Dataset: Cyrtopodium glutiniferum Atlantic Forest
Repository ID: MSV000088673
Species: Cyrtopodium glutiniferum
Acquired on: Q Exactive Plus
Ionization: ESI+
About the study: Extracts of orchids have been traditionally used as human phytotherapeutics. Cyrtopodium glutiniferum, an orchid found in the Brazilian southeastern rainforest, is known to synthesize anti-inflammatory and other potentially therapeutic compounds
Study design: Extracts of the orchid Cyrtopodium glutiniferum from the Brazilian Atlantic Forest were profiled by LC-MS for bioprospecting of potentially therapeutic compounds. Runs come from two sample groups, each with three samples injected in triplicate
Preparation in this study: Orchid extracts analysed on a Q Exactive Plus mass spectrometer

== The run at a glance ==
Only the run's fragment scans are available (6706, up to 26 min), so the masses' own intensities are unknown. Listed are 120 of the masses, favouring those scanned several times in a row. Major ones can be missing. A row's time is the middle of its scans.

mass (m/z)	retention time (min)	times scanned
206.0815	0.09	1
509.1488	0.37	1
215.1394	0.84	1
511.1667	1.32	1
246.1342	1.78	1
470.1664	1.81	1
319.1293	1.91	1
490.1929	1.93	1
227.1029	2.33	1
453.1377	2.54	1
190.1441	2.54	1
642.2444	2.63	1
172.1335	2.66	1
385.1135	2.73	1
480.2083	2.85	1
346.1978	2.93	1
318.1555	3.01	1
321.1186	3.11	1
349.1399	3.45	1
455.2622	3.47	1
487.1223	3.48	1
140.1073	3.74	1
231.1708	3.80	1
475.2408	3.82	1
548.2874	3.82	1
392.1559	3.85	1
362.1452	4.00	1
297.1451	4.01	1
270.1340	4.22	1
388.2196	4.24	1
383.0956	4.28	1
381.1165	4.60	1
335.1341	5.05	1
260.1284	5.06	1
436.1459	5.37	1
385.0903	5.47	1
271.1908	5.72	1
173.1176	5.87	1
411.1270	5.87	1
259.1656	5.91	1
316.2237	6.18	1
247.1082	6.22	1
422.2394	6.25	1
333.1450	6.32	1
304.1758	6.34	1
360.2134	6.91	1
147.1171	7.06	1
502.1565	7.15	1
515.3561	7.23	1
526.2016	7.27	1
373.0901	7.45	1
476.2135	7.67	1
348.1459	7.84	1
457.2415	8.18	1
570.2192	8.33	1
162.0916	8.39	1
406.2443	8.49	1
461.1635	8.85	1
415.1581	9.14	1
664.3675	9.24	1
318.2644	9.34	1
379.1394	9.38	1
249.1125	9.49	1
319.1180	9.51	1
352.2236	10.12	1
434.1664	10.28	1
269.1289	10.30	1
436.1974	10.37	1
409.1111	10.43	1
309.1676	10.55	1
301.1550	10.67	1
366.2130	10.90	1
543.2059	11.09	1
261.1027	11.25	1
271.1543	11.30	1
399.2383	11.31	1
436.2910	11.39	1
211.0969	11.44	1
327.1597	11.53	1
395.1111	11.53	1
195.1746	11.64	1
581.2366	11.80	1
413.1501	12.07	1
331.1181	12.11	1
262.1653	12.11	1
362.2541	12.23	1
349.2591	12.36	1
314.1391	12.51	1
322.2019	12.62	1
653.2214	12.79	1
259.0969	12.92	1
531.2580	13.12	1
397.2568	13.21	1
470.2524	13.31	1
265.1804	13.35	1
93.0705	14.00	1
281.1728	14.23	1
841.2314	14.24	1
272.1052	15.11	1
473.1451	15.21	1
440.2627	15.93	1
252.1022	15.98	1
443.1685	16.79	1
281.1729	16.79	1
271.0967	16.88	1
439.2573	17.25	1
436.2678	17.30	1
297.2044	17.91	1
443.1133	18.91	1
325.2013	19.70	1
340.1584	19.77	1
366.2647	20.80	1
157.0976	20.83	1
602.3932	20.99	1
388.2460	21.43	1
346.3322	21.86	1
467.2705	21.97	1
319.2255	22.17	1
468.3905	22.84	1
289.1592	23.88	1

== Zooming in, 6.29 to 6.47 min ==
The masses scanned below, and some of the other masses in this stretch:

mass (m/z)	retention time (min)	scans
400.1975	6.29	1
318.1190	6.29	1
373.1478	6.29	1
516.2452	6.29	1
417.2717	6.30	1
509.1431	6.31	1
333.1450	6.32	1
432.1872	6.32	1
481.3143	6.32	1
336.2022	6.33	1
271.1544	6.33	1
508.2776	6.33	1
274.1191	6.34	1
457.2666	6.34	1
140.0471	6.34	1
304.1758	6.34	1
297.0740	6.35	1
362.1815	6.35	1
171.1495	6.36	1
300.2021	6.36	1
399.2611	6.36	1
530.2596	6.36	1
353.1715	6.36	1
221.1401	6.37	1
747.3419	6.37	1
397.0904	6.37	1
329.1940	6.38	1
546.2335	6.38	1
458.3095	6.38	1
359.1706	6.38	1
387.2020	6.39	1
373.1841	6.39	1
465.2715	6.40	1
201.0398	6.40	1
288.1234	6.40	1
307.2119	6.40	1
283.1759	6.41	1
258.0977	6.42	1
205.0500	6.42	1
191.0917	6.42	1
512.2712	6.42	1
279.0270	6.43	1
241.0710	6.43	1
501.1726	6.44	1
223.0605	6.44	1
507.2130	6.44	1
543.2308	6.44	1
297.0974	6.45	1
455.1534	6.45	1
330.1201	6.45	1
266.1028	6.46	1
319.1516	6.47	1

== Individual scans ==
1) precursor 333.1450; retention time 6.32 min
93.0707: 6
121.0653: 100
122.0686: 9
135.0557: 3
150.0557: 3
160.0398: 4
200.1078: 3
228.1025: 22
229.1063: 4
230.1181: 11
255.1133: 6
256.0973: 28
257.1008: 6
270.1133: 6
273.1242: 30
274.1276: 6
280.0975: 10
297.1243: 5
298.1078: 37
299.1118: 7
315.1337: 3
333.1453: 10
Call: Best ion formula, uncertain: C17H21N2O5+.
Assigned peaks: 93.0707: C7H9+; 121.0653: C8H9O+; 160.0398: C9H6NO2+ loss of C8H15NO3; 228.1025: C14H14NO2+ loss of C3H7NO3; 230.1181: C14H16NO2+ loss of C3H5NO3; 255.1133: C15H15N2O2+ loss of C2H6O3; 256.0973: C15H14NO3+ loss of C2H7NO2; 270.1133: C16H16NO3+ loss of CH5NO2; 273.1242: C15H17N2O3+ loss of C2H4O2; 280.0975: C17H14NO3+ loss of 2 H2O + NH3; 297.1243: C17H17N2O3+ loss of 2 H2O; 333.1453: C17H21N2O5+ (precursor)

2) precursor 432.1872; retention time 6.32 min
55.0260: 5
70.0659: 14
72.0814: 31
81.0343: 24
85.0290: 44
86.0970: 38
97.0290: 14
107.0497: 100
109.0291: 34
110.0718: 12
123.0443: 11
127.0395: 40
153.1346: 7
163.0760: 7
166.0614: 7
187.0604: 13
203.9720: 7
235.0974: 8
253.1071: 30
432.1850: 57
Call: Small ions: 127.0395 C6H7O3+, 123.0443 C7H7O2+, 110.0718 C5H8N3+, 109.0291 C6H5O2+, 107.0497 C7H7O+, 97.0290 C5H5O2+, 86.0970 C5H12N+, 85.0290 C4H5O2+, 81.0343 C5H5O+, 72.0814 C4H10N+, 70.0659 C4H8N+. No formula scored well. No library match.

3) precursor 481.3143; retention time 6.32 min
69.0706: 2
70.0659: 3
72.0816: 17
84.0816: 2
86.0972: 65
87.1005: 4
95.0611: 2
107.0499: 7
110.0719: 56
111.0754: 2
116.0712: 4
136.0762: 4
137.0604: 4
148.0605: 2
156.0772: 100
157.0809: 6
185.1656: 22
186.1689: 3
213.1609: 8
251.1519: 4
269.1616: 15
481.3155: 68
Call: Ion C23H41N6O5+, likely [M+H]+ of C23H40N6O5; structure open. Class: Polypeptides.
Assigned peaks: 72.0816: C4H10N+; 86.0972: C5H12N+; 107.0499: C7H7O+; 110.0719: C5H8N3+; 116.0712: C5H10NO2+; 156.0772: C6H10N3O2+; 185.1656: C10H21N2O+; 213.1609: C11H21N2O2+; 251.1519: C12H19N4O2+; 269.1616: C12H21N4O3+; 481.3155: C23H41N6O5+ (precursor)

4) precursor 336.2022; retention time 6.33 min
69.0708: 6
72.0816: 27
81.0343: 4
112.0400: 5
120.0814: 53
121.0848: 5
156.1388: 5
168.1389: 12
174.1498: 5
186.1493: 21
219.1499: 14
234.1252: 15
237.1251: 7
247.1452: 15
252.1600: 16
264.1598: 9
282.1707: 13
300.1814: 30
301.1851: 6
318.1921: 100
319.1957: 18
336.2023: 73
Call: Ion C15H30NO7+, likely [M+H]+ of C15H29NO7; structure open.
Assigned peaks: 69.0708: C5H9+; 72.0816: C4H10N+; 81.0343: C5H5O+; 112.0400: C5H6NO2+; 120.0814: C8H10N+; 156.1388: C9H18NO+ loss of C6H12O6; 168.1389: C10H18NO+ loss of C5H12O6; 174.1498: C9H20NO2+ loss of C6H10O5; 186.1493: C10H20NO2+ loss of C5H10O5; 252.1600: C14H22NO3+; 282.1707: C15H24NO4+ loss of 3 H2O; 300.1814: C15H26NO5+ loss of 2 H2O; 318.1921: C15H28NO6+ loss of H2O; 336.2023: C15H30NO7+ (precursor)

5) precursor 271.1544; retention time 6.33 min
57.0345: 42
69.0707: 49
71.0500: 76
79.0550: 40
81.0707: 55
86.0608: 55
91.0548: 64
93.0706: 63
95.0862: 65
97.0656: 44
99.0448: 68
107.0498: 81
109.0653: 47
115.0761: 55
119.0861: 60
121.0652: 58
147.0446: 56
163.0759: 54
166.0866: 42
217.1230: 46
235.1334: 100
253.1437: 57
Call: Ion C14H23O5+, likely [M+H]+ of C14H22O5; structure open.
Assigned peaks: 57.0345: C3H5O+; 69.0707: C5H9+; 71.0500: C4H7O+; 79.0550: C6H7+ loss of C8H16O5; 81.0707: C6H9+ loss of C8H14O5; 91.0548: C7H7+ loss of C7H16O5; 93.0706: C7H9+ loss of C7H14O5; 95.0862: C7H11+ loss of C7H12O5; 97.0656: C6H9O+ loss of C8H14O4; 99.0448: C5H7O2+ loss of C9H16O3; 107.0498: C7H7O+ loss of C7H16O4; 109.0653: C7H9O+ loss of C7H14O4; 115.0761: C6H11O2+ loss of C8H12O3; 119.0861: C9H11+ loss of C5H12O5; 121.0652: C8H9O+ loss of C6H14O4; 147.0446: C9H7O2+; 217.1230: C14H17O2+ loss of 3 H2O; 235.1334: C14H19O3+ loss of 2 H2O

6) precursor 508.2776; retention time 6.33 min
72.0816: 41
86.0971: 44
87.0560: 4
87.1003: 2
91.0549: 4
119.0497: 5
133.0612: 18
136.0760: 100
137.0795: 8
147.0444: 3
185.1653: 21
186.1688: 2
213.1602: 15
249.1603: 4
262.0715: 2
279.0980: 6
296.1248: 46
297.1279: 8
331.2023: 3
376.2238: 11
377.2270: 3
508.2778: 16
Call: Ion C24H38N5O7+, likely [M+H]+ of C24H37N5O7; structure open. Class: Polypeptides.
Assigned peaks: 72.0816: C4H10N+; 86.0971: C5H12N+; 119.0497: C8H7O+; 133.0612: C4H9N2O3+; 136.0760: C8H10NO+; 185.1653: C10H21N2O+; 213.1602: C11H21N2O2+; 296.1248: C13H18N3O5+; 508.2778: C24H38N5O7+ (precursor)

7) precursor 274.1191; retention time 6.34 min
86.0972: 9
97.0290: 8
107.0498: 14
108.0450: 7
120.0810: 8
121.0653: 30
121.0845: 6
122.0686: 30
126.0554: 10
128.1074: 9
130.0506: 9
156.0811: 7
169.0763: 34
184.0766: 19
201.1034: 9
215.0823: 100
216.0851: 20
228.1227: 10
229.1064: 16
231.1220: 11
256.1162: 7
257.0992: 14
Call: Best ion formula, uncertain: C14H16N3O3+. This ion alone may not settle the call.
Assigned peaks: 97.0290: C5H5O2+ loss of C9H11N3O; 107.0498: C7H7O+ loss of C7H9N3O2; 108.0450: C6H6NO+ loss of C8H10N2O2; 120.0810: C8H10N+ loss of C6H6N2O3; 121.0653: C8H9O+ loss of C6H7N3O2; 126.0554: C6H8NO2+ loss of C8H8N2O; 130.0506: C5H8NO3+ loss of C9H8N2; 156.0811: C11H10N+ loss of C3H6N2O3; 169.0763: C11H9N2+ loss of C3H7NO3; 184.0766: C12H10NO+ loss of C2H6N2O2; 201.1034: C12H13N2O+ loss of C2H3NO2; 215.0823: C12H11N2O2+ loss of C2H5NO

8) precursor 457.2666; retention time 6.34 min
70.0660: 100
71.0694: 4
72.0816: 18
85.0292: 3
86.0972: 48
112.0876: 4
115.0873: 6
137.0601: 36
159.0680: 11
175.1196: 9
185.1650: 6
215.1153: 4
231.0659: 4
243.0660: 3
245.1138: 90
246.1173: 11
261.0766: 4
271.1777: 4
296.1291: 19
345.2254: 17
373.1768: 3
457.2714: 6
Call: Ion C21H37N4O7+, likely [M+H]+ of C21H36N4O7; structure open.
Assigned peaks: 70.0660: C4H8N+; 72.0816: C4H10N+; 86.0972: C5H12N+; 115.0873: C5H11N2O+; 137.0601: C8H9O2+; 159.0680: C8H7N4+; 175.1196: C6H15N4O2+; 185.1650: C10H21N2O+; 231.0659: C13H11O4+; 245.1138: C10H17N2O5+; 271.1777: C12H23N4O3+ loss of C9H14O4; 296.1291: C18H18NO3+; 457.2714: C21H37N4O7+ (precursor)

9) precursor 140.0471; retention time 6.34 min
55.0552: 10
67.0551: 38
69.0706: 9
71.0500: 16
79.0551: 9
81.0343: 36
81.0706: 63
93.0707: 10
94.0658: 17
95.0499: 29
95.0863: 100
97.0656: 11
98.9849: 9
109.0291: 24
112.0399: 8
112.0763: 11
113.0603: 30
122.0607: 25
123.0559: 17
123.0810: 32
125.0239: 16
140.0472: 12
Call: Small ions: 125.0239 C6H5O3+, 112.0399 C5H6NO2+, 109.0291 C6H5O2+, 95.0499 C6H7O+, 81.0343 C5H5O+, 79.0551 C6H7+, 71.0500 C4H7O+, 69.0706 C5H9+. No formula scored well. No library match.

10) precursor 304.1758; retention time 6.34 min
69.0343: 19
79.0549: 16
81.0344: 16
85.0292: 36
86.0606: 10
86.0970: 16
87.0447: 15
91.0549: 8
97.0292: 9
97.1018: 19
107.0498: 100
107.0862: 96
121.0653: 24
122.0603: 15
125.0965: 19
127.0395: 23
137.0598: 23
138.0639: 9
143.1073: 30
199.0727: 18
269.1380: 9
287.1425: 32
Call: Ion C14H26NO6+, likely [M+NH4]+ of C14H22O6; structure open.
Assigned peaks: 69.0343: C4H5O+; 79.0549: C6H7+; 81.0344: C5H5O+; 85.0292: C4H5O2+; 87.0447: C4H7O2+; 91.0549: C7H7+; 97.0292: C5H5O2+; 97.1018: C7H13+; 107.0498: C7H7O+; 107.0862: C8H11+ loss of C6H15NO6; 121.0653: C8H9O+; 125.0965: C8H13O+ loss of C6H13NO5; 127.0395: C6H7O3+ loss of C8H19NO3; 137.0598: C8H9O2+; 143.1073: C8H15O2+ loss of C6H11NO4

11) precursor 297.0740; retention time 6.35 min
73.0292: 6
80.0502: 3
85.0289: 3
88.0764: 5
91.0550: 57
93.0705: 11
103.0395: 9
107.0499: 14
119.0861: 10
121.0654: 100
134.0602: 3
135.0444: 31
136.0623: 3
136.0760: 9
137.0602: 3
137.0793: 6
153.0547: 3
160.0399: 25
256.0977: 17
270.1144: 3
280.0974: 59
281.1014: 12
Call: Best ion formula, uncertain: C12H18KO6+. This ion alone may not settle the call.
Assigned peaks: 73.0292: C3H5O2+; 91.0550: C7H7+; 93.0705: C7H9+; 103.0395: C4H7O3+ loss of C8H11KO3; 107.0499: C7H7O+ loss of C5H11KO5; 119.0861: C9H11+ loss of C3H7KO6; 121.0654: C8H9O+ loss of C4H9KO5; 135.0444: C8H7O2+

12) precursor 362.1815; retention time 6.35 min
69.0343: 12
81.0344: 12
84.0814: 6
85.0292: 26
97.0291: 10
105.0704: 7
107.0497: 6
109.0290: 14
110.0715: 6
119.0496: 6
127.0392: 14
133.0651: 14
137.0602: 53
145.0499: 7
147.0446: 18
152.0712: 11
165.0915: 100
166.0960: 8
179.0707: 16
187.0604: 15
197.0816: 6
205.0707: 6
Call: Ion formula C16H28NO8+; adduct and structure open.
Assigned peaks: 69.0343: C4H5O+; 81.0344: C5H5O+; 85.0292: C4H5O2+; 97.0291: C5H5O2+; 105.0704: C8H9+; 107.0497: C7H7O+; 109.0290: C6H5O2+; 119.0496: C8H7O+; 127.0392: C6H7O3+; 133.0651: C9H9O+; 137.0602: C8H9O2+; 145.0499: C6H9O4+; 147.0446: C9H7O2+; 152.0712: C8H10NO2+; 165.0915: C10H13O2+ loss of C6H15NO6; 179.0707: C10H11O3+; 187.0604: C8H11O5+ loss of C8H17NO3; 197.0816: C10H13O4+ loss of C6H15NO4

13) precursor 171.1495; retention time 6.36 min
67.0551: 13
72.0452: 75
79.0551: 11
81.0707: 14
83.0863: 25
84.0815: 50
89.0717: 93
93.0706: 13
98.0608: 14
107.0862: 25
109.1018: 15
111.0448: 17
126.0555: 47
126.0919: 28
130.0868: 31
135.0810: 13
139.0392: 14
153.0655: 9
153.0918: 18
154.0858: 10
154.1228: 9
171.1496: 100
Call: Ion C9H19N2O+, likely [M+H]+ of C9H18N2O; structure open.
Assigned peaks: 67.0551: C5H7+ loss of C4H12N2O; 72.0452: C3H6NO+ loss of C6H13N; 79.0551: C6H7+; 81.0707: C6H9+ loss of C3H10N2O; 83.0863: C6H11+ loss of C3H8N2O; 84.0815: C5H10N+ loss of C4H9NO; 89.0717: C3H9N2O+ loss of C6H10; 93.0706: C7H9+; 98.0608: C5H8NO+ loss of C4H11N; 107.0862: C8H11+; 109.1018: C8H13+ loss of CH6N2O; 126.0919: C7H12NO+ loss of C2H7N; 154.1228: C9H16NO+ loss of NH3; 171.1496: C9H19N2O+ (precursor)
Structure candidates for C9H18N2O [M+H]+, most likely first: 3-Cyclohexyl-1,1-dimethylurea, CN(C)C(=O)NC1CCCCC1 (0.18); none of these (0.82)

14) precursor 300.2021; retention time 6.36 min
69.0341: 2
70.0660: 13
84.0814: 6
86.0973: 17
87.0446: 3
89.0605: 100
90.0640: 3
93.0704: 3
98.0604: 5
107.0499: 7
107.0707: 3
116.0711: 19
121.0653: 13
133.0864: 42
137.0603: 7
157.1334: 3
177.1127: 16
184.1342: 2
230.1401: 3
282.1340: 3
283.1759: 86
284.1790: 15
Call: [M+NH4]+ of C12H26O7, probably Hexaethylene glycol, OCCOCCOCCOCCOCCOCCO. Class: Organooxygen compounds.
Assigned peaks: 89.0605: C4H9O2+ (*CCOCCO); 107.0499: C7H7O+; 121.0653: C8H9O+; 133.0864: C6H13O3+ (*CCOCCOCCO); 137.0603: C8H9O2+; 283.1759: C12H27O7+ loss of NH3
Structure candidates for C12H26O7 [M+NH4]+, most likely first: Hexaethylene glycol, OCCOCCOCCOCCOCCOCCO (0.81); none of these (0.19)

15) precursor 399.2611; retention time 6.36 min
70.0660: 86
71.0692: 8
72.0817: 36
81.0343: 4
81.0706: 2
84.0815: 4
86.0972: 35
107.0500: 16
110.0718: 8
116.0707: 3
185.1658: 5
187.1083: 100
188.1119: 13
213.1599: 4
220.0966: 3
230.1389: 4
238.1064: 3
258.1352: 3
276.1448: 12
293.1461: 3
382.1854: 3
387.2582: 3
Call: Ion C19H35N4O5+, likely [M+H]+ of C19H34N4O5; structure open.
Assigned peaks: 70.0660: C4H8N+; 72.0817: C4H10N+; 84.0815: C5H10N+; 86.0972: C5H12N+; 107.0500: C7H7O+; 110.0718: C5H8N3+; 185.1658: C10H21N2O+; 187.1083: C8H15N2O3+
Structure candidates for C19H34N4O5 [M+H]+, most likely first: CC(C)CC(N)C(=O)NC(C(=O)N1CCCC1C(=O)NC(C)C(=O)O)C(C)C (in silico) (0.06); CCC(C)C(N)C(=O)NC(C(=O)N1CCCC1C(=O)NC(C)C(=O)O)C(C)C (in silico) (0.04); CCC(C)C(NC(=O)C(N)C(C)C)C(=O)N1CCCC1C(=O)NC(C)C(=O)O (in silico) (0.04); none of these (0.86)

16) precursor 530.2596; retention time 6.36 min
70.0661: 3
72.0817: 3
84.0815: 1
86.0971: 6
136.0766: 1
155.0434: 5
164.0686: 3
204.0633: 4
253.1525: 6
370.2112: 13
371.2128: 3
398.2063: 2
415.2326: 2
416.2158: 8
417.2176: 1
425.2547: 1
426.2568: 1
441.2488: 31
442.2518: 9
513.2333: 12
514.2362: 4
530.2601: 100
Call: Elutes with scan 6, and the two masses fit one molecule, C24H37N5O7, as [M+H]+ there and [M+Na]+ here. So this ion is probably C24H37N5NaO7+.
Assigned peaks: 70.0661: C4H8N+; 72.0817: C4H10N+; 86.0971: C5H12N+; 155.0434: C4H8N2NaO3+; 164.0686: C7H11NNaO2+; 253.1525: C8H21N4O5+; 415.2326: C20H32N4NaO4+ loss of C4H5NO3; 416.2158: C17H30N5O7+ loss of C7H7Na; 441.2488: C22H34N4NaO4+ loss of C2H3NO3; 513.2333: C24H34N4NaO7+ loss of NH3; 530.2601: C24H37N5NaO7+ (precursor)

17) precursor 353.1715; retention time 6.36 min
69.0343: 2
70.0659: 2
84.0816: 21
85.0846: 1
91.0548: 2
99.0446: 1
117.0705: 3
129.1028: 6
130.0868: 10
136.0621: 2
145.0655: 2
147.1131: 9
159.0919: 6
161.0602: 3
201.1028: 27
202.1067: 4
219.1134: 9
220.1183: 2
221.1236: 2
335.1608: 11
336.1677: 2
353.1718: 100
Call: Ion C17H25N2O6+, likely [M+H]+ of C17H24N2O6; structure open. Class: Carboxylic acids and derivatives. This scan alone may not settle the call.
Assigned peaks: 69.0343: C4H5O+; 70.0659: C4H8N+; 84.0816: C5H10N+; 91.0548: C7H7+; 99.0446: C5H7O2+; 117.0705: C9H9+; 129.1028: C6H13N2O+; 130.0868: C6H12NO2+; 136.0621: C4H10NO4+; 145.0655: C10H9O+; 147.1131: C6H15N2O2+; 159.0919: C10H11N2+ loss of C7H14O6; 161.0602: C10H9O2+ loss of C7H16N2O4; 201.1028: C12H13N2O+ loss of C5H12O5; 219.1134: C12H15N2O2+ loss of C5H10O4; 353.1718: C17H25N2O6+ (precursor)

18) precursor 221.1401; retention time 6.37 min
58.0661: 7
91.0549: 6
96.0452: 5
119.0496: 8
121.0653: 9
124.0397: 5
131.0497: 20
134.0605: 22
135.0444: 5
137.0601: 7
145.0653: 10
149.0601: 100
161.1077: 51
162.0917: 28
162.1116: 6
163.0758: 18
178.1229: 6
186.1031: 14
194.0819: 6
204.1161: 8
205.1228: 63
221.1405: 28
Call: Mass differences fit H2O + NH3 to 186.1031. Small ions: 162.0917 C10H12NO+, 161.1077 C10H13N2+, 134.0605 C8H8NO+, 96.0452 C5H6NO+. No formula scored well. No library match.

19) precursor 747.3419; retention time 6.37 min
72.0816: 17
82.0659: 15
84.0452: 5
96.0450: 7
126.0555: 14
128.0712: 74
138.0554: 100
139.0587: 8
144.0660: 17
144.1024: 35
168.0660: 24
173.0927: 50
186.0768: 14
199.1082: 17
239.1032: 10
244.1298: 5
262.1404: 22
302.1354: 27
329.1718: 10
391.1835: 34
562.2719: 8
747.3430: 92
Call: Ion C31H51N6O15+, likely [M+H]+ of C31H50N6O15; structure open.
Assigned peaks: 72.0816: C4H10N+; 82.0659: C5H8N+; 84.0452: C4H6NO+; 96.0450: C5H6NO+; 126.0555: C6H8NO2+; 128.0712: C6H10NO2+; 138.0554: C7H8NO2+; 144.0660: C6H10NO3+; 144.1024: C7H14NO2+; 168.0660: C8H10NO3+; 173.0927: C7H13N2O3+; 186.0768: C8H12NO4+; 199.1082: C9H15N2O3+; 239.1032: C11H15N2O4+; 244.1298: C10H18N3O4+; 262.1404: C10H20N3O5+; 302.1354: C12H20N3O6+; 329.1718: C15H25N2O6+; 747.3430: C31H51N6O15+ (precursor)

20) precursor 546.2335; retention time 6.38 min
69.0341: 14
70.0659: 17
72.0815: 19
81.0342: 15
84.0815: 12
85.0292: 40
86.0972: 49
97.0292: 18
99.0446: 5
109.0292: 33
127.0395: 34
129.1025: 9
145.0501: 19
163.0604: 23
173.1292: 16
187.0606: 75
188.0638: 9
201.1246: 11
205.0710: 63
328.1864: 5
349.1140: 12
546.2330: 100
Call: Appears at about the same time as scan 6, and together they fit one molecule, C24H37N5O7, as [M+H]+ there and [M+K]+ here. So this ion is probably C24H37KN5O7+.
Assigned peaks: 69.0341: C4H5O+; 70.0659: C4H8N+; 72.0815: C4H10N+; 81.0342: C5H5O+; 84.0815: C5H10N+; 85.0292: C4H5O2+; 86.0972: C5H12N+; 97.0292: C5H5O2+; 99.0446: C5H7O2+; 109.0292: C6H5O2+; 129.1025: C6H13N2O+; 163.0604: C6H11O5+; 173.1292: C8H17N2O2+; 201.1246: C9H17N2O3+; 349.1140: C10H22KN4O7+ loss of C14H15N; 546.2330: C24H37KN5O7+ (precursor)

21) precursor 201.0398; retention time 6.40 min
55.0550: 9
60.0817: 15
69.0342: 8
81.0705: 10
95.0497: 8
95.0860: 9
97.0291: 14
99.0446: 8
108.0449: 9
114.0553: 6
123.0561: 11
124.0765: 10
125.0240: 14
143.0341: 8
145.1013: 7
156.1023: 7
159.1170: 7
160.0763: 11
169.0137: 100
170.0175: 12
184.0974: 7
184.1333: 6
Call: Ion formula C8H9O6+; adduct and structure open.
Assigned peaks: 55.0550: C4H7+ loss of C4H2O6; 69.0342: C4H5O+ loss of C4H4O5; 95.0497: C6H7O+ loss of C2H2O5; 97.0291: C5H5O2+ loss of C3H4O4; 99.0446: C5H7O2+ loss of C3H2O4; 125.0240: C6H5O3+ loss of C2H4O3; 143.0341: C6H7O4+ loss of C2H2O2; 169.0137: C7H5O5+ loss of CH4O
Structure candidates for C8H8O6 [M+H]+, most likely first: COC(=O)C12COC(=O)C1COC2=O (0.38); COC(=O)c1c(O)cc(O)c(O)c1O (in silico) (0.03); none of these (0.59)

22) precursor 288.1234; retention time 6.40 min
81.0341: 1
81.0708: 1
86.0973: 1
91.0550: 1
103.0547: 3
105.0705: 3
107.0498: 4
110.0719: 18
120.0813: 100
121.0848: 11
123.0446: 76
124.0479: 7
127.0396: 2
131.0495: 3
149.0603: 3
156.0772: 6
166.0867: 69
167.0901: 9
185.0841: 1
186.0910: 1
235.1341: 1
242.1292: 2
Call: Ion C16H18NO4+, likely [M+H]+ of C16H17NO4; structure open.
Assigned peaks: 107.0498: C7H7O+ loss of C9H11NO3; 120.0813: C8H10N+ loss of C8H8O4; 123.0446: C7H7O2+ loss of C9H11NO2; 166.0867: C9H12NO2+ loss of C7H6O2

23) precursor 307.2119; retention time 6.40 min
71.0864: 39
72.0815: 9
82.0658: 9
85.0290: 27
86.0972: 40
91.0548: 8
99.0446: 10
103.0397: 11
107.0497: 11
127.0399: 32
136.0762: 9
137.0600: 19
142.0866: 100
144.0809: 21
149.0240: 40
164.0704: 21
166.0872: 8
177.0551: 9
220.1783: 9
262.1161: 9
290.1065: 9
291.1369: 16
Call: Small ions: 166.0872 C9H12NO2+, 142.0866 C7H12NO2+, 136.0762 C8H10NO+, 107.0497 C7H7O+, 103.0397 C4H7O3+, 99.0446 C5H7O2+, 91.0548 C7H7+, 86.0972 C5H12N+, 85.0290 C4H5O2+, 82.0658 C5H8N+, 72.0815 C4H10N+, 71.0864 C5H11+. No formula scored well. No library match.

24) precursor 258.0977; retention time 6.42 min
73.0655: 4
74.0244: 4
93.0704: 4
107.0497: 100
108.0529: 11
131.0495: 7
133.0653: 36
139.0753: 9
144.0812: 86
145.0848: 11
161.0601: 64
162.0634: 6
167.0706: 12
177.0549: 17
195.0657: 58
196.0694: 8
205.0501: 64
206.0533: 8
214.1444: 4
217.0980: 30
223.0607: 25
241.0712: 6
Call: Ion formula C11H16NO6+; adduct and structure open.
Assigned peaks: 73.0655: C4H9O+ loss of C7H7NO5; 93.0704: C7H9+ loss of C4H7NO6; 107.0497: C7H7O+ loss of C4H9NO5; 131.0495: C9H7O+; 133.0653: C9H9O+ loss of C2H7NO5; 139.0753: C8H11O2+ loss of C3H5NO4; 161.0601: C10H9O2+; 167.0706: C9H11O3+ loss of C2H5NO3; 177.0549: C10H9O3+; 195.0657: C10H11O4+ loss of CH5NO2; 205.0501: C11H9O4+ loss of 2 H2O + NH3; 223.0607: C11H11O5+ loss of H2O + NH3; 241.0712: C11H13O6+ loss of NH3

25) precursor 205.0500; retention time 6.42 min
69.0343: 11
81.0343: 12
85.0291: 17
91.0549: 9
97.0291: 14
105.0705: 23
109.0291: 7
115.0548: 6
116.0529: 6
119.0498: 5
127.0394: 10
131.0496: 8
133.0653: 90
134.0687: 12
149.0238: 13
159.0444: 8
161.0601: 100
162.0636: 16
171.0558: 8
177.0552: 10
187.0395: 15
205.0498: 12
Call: Ion formula C11H9O4+; adduct and structure open.
Assigned peaks: 69.0343: C4H5O+ loss of C7H4O3; 81.0343: C5H5O+ loss of C6H4O3; 85.0291: C4H5O2+ loss of C7H4O2; 91.0549: C7H7+ loss of C4H2O4; 97.0291: C5H5O2+ loss of C6H4O2; 105.0705: C8H9+ loss of C3O4; 109.0291: C6H5O2+ loss of C5H4O2; 115.0548: C9H7+ loss of C2H2O4; 119.0498: C8H7O+ loss of C3H2O3; 131.0496: C9H7O+ loss of C2H2O3; 133.0653: C9H9O+ loss of C2O3; 149.0238: C8H5O3+ loss of C3H4O; 159.0444: C10H7O2+ loss of CH2O2; 161.0601: C10H9O2+ loss of CO2; 177.0552: C10H9O3+ loss of CO; 187.0395: C11H7O3+ loss of H2O; 205.0498: C11H9O4+ (precursor)

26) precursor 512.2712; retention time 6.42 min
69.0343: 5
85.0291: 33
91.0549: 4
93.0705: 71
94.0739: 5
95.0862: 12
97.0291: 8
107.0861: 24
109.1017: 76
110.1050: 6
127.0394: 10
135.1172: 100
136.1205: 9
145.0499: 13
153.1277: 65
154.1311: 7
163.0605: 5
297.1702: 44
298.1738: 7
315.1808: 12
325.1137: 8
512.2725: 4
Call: Ion C22H42NO12+, likely [M+NH4]+ of C22H38O12; structure open. Class: Prenol lipids.
Assigned peaks: 69.0343: C4H5O+; 85.0291: C4H5O2+; 93.0705: C7H9+; 95.0862: C7H11+; 97.0291: C5H5O2+; 107.0861: C8H11+; 109.1017: C8H13+; 127.0394: C6H7O3+; 135.1172: C10H15+; 145.0499: C6H9O4+; 153.1277: C10H17O+; 163.0605: C6H11O5+; 325.1137: C12H21O10+ loss of C10H21NO2; 512.2725: C22H42NO12+ (precursor)

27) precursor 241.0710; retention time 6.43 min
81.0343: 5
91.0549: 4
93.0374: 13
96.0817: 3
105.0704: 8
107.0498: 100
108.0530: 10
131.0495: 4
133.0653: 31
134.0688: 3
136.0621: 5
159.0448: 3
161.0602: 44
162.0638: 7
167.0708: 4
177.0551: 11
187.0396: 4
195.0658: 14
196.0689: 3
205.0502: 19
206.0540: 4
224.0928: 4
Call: Likely Eucomic acid, O=C(O)CC(O)(Cc1ccc(O)cc1)C(=O)O or a close isomer (C11H12O6, [M+H]+).
Assigned peaks: 81.0343: C5H5O+ loss of C6H8O5; 105.0704: C8H9+ loss of C3H4O6; 107.0498: C7H7O+ loss of C4H6O5; 131.0495: C9H7O+ loss of C2H6O5; 133.0653: C9H9O+ loss of C2H4O5; 161.0602: C10H9O2+ loss of CH4O4; 177.0551: C10H9O3+ loss of CH2O2 + H2O; 195.0658: C10H11O4+ loss of CH2O2; 205.0502: C11H9O4+ loss of 2 H2O
Structure candidates for C11H12O6 [M+H]+, most likely first: Eucomic acid, O=C(O)CC(O)(Cc1ccc(O)cc1)C(=O)O (0.36); 2-hydroxy-2-[2-(4-hydroxyphenyl)ethyl]propanedioic acid, O=C(O)C(O)(CCc1ccc(O)cc1)C(=O)O (0.04); O=C(O)C(Cc1ccc(O)c(CO)c1)C(=O)O (0.03); none of these (0.57)

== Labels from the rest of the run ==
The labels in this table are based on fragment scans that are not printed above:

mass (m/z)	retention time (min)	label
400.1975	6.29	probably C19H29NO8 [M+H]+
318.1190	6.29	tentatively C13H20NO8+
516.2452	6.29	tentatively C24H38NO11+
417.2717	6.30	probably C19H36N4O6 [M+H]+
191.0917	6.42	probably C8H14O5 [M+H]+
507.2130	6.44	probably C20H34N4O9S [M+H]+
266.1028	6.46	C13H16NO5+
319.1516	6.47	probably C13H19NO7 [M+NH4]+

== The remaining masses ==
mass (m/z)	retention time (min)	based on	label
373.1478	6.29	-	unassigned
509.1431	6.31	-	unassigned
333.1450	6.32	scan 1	tentatively C17H21N2O5+
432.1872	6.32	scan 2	unassigned
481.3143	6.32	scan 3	probably C23H40N6O5 [M+H]+
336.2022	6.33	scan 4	probably C15H29NO7 [M+H]+
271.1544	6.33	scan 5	probably C14H22O5 [M+H]+
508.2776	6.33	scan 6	probably C24H37N5O7 [M+H]+
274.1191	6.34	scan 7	tentatively C14H16N3O3+
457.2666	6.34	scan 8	probably C21H36N4O7 [M+H]+
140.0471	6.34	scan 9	unassigned
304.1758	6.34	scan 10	probably C14H22O6 [M+NH4]+
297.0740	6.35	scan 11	tentatively C12H18KO6+
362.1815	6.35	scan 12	C16H28NO8+
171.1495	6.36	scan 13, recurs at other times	probably C9H18N2O [M+H]+ (perhaps background, or a peak's tail)
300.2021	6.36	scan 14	likely Hexaethylene glycol, C12H26O7 [M+NH4]+, usually a lab contaminant
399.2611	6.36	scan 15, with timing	probably [M+H-H2O]+ of the molecule that gives 417.2717 (C19H36N4O6)
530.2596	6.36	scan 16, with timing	probably [M+Na]+ of the molecule that gives 508.2776 (C24H37N5O7)
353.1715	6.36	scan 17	probably C17H24N2O6 [M+H]+
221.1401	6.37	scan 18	unassigned
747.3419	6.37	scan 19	probably C31H50N6O15 [M+H]+
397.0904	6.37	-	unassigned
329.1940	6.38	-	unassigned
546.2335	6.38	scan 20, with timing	probably [M+K]+ of the molecule that gives 508.2776 (C24H37N5O7)
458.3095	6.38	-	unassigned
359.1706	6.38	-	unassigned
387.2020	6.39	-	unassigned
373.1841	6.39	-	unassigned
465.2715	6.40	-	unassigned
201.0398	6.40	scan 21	C8H9O6+
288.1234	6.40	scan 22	probably C16H17NO4 [M+H]+
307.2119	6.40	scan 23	unassigned
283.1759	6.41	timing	probably [M+H]+ of the molecule that gives 300.2021 (likely Hexaethylene glycol), usually a lab contaminant
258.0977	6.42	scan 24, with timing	probably [M+NH4]+ of the molecule that gives 241.0710 (likely Eucomic acid or an isomer)
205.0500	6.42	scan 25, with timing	probably [M+H-2H2O]+ of the molecule that gives 241.0710 (likely Eucomic acid or an isomer)
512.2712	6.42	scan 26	probably C22H38O12 [M+NH4]+
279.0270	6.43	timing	probably [M+K]+ of the molecule that gives 241.0710 (likely Eucomic acid or an isomer)
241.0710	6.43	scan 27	likely Eucomic acid or an isomer, C11H12O6 [M+H]+
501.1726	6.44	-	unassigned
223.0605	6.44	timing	probably [M+H-H2O]+ of the molecule that gives 241.0710 (likely Eucomic acid or an isomer)
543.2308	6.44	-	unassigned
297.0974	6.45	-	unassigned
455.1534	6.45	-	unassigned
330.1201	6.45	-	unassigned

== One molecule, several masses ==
- At 6.30 min, 2 masses probably come from one molecule, C19H36N4O6: 417.2717 [M+H]+ and 399.2611 [M+H-H2O]+.
- At 6.33 min, 3 masses probably come from one molecule, C24H37N5O7: 508.2776 [M+H]+, 530.2596 [M+Na]+ and 546.2335 [M+K]+.
- At 6.36 min, 2 masses probably come from one molecule, likely Hexaethylene glycol (C12H26O7), usually a lab contaminant: 300.2021 [M+NH4]+ and 283.1759 [M+H]+.
- At 6.43 min, 5 masses probably come from one molecule, likely Eucomic acid or an isomer (C11H12O6): 241.0710 [M+H]+, 258.0977 [M+NH4]+, 279.0270 [M+K]+, 223.0605 [M+H-H2O]+ and 205.0500 [M+H-2H2O]+.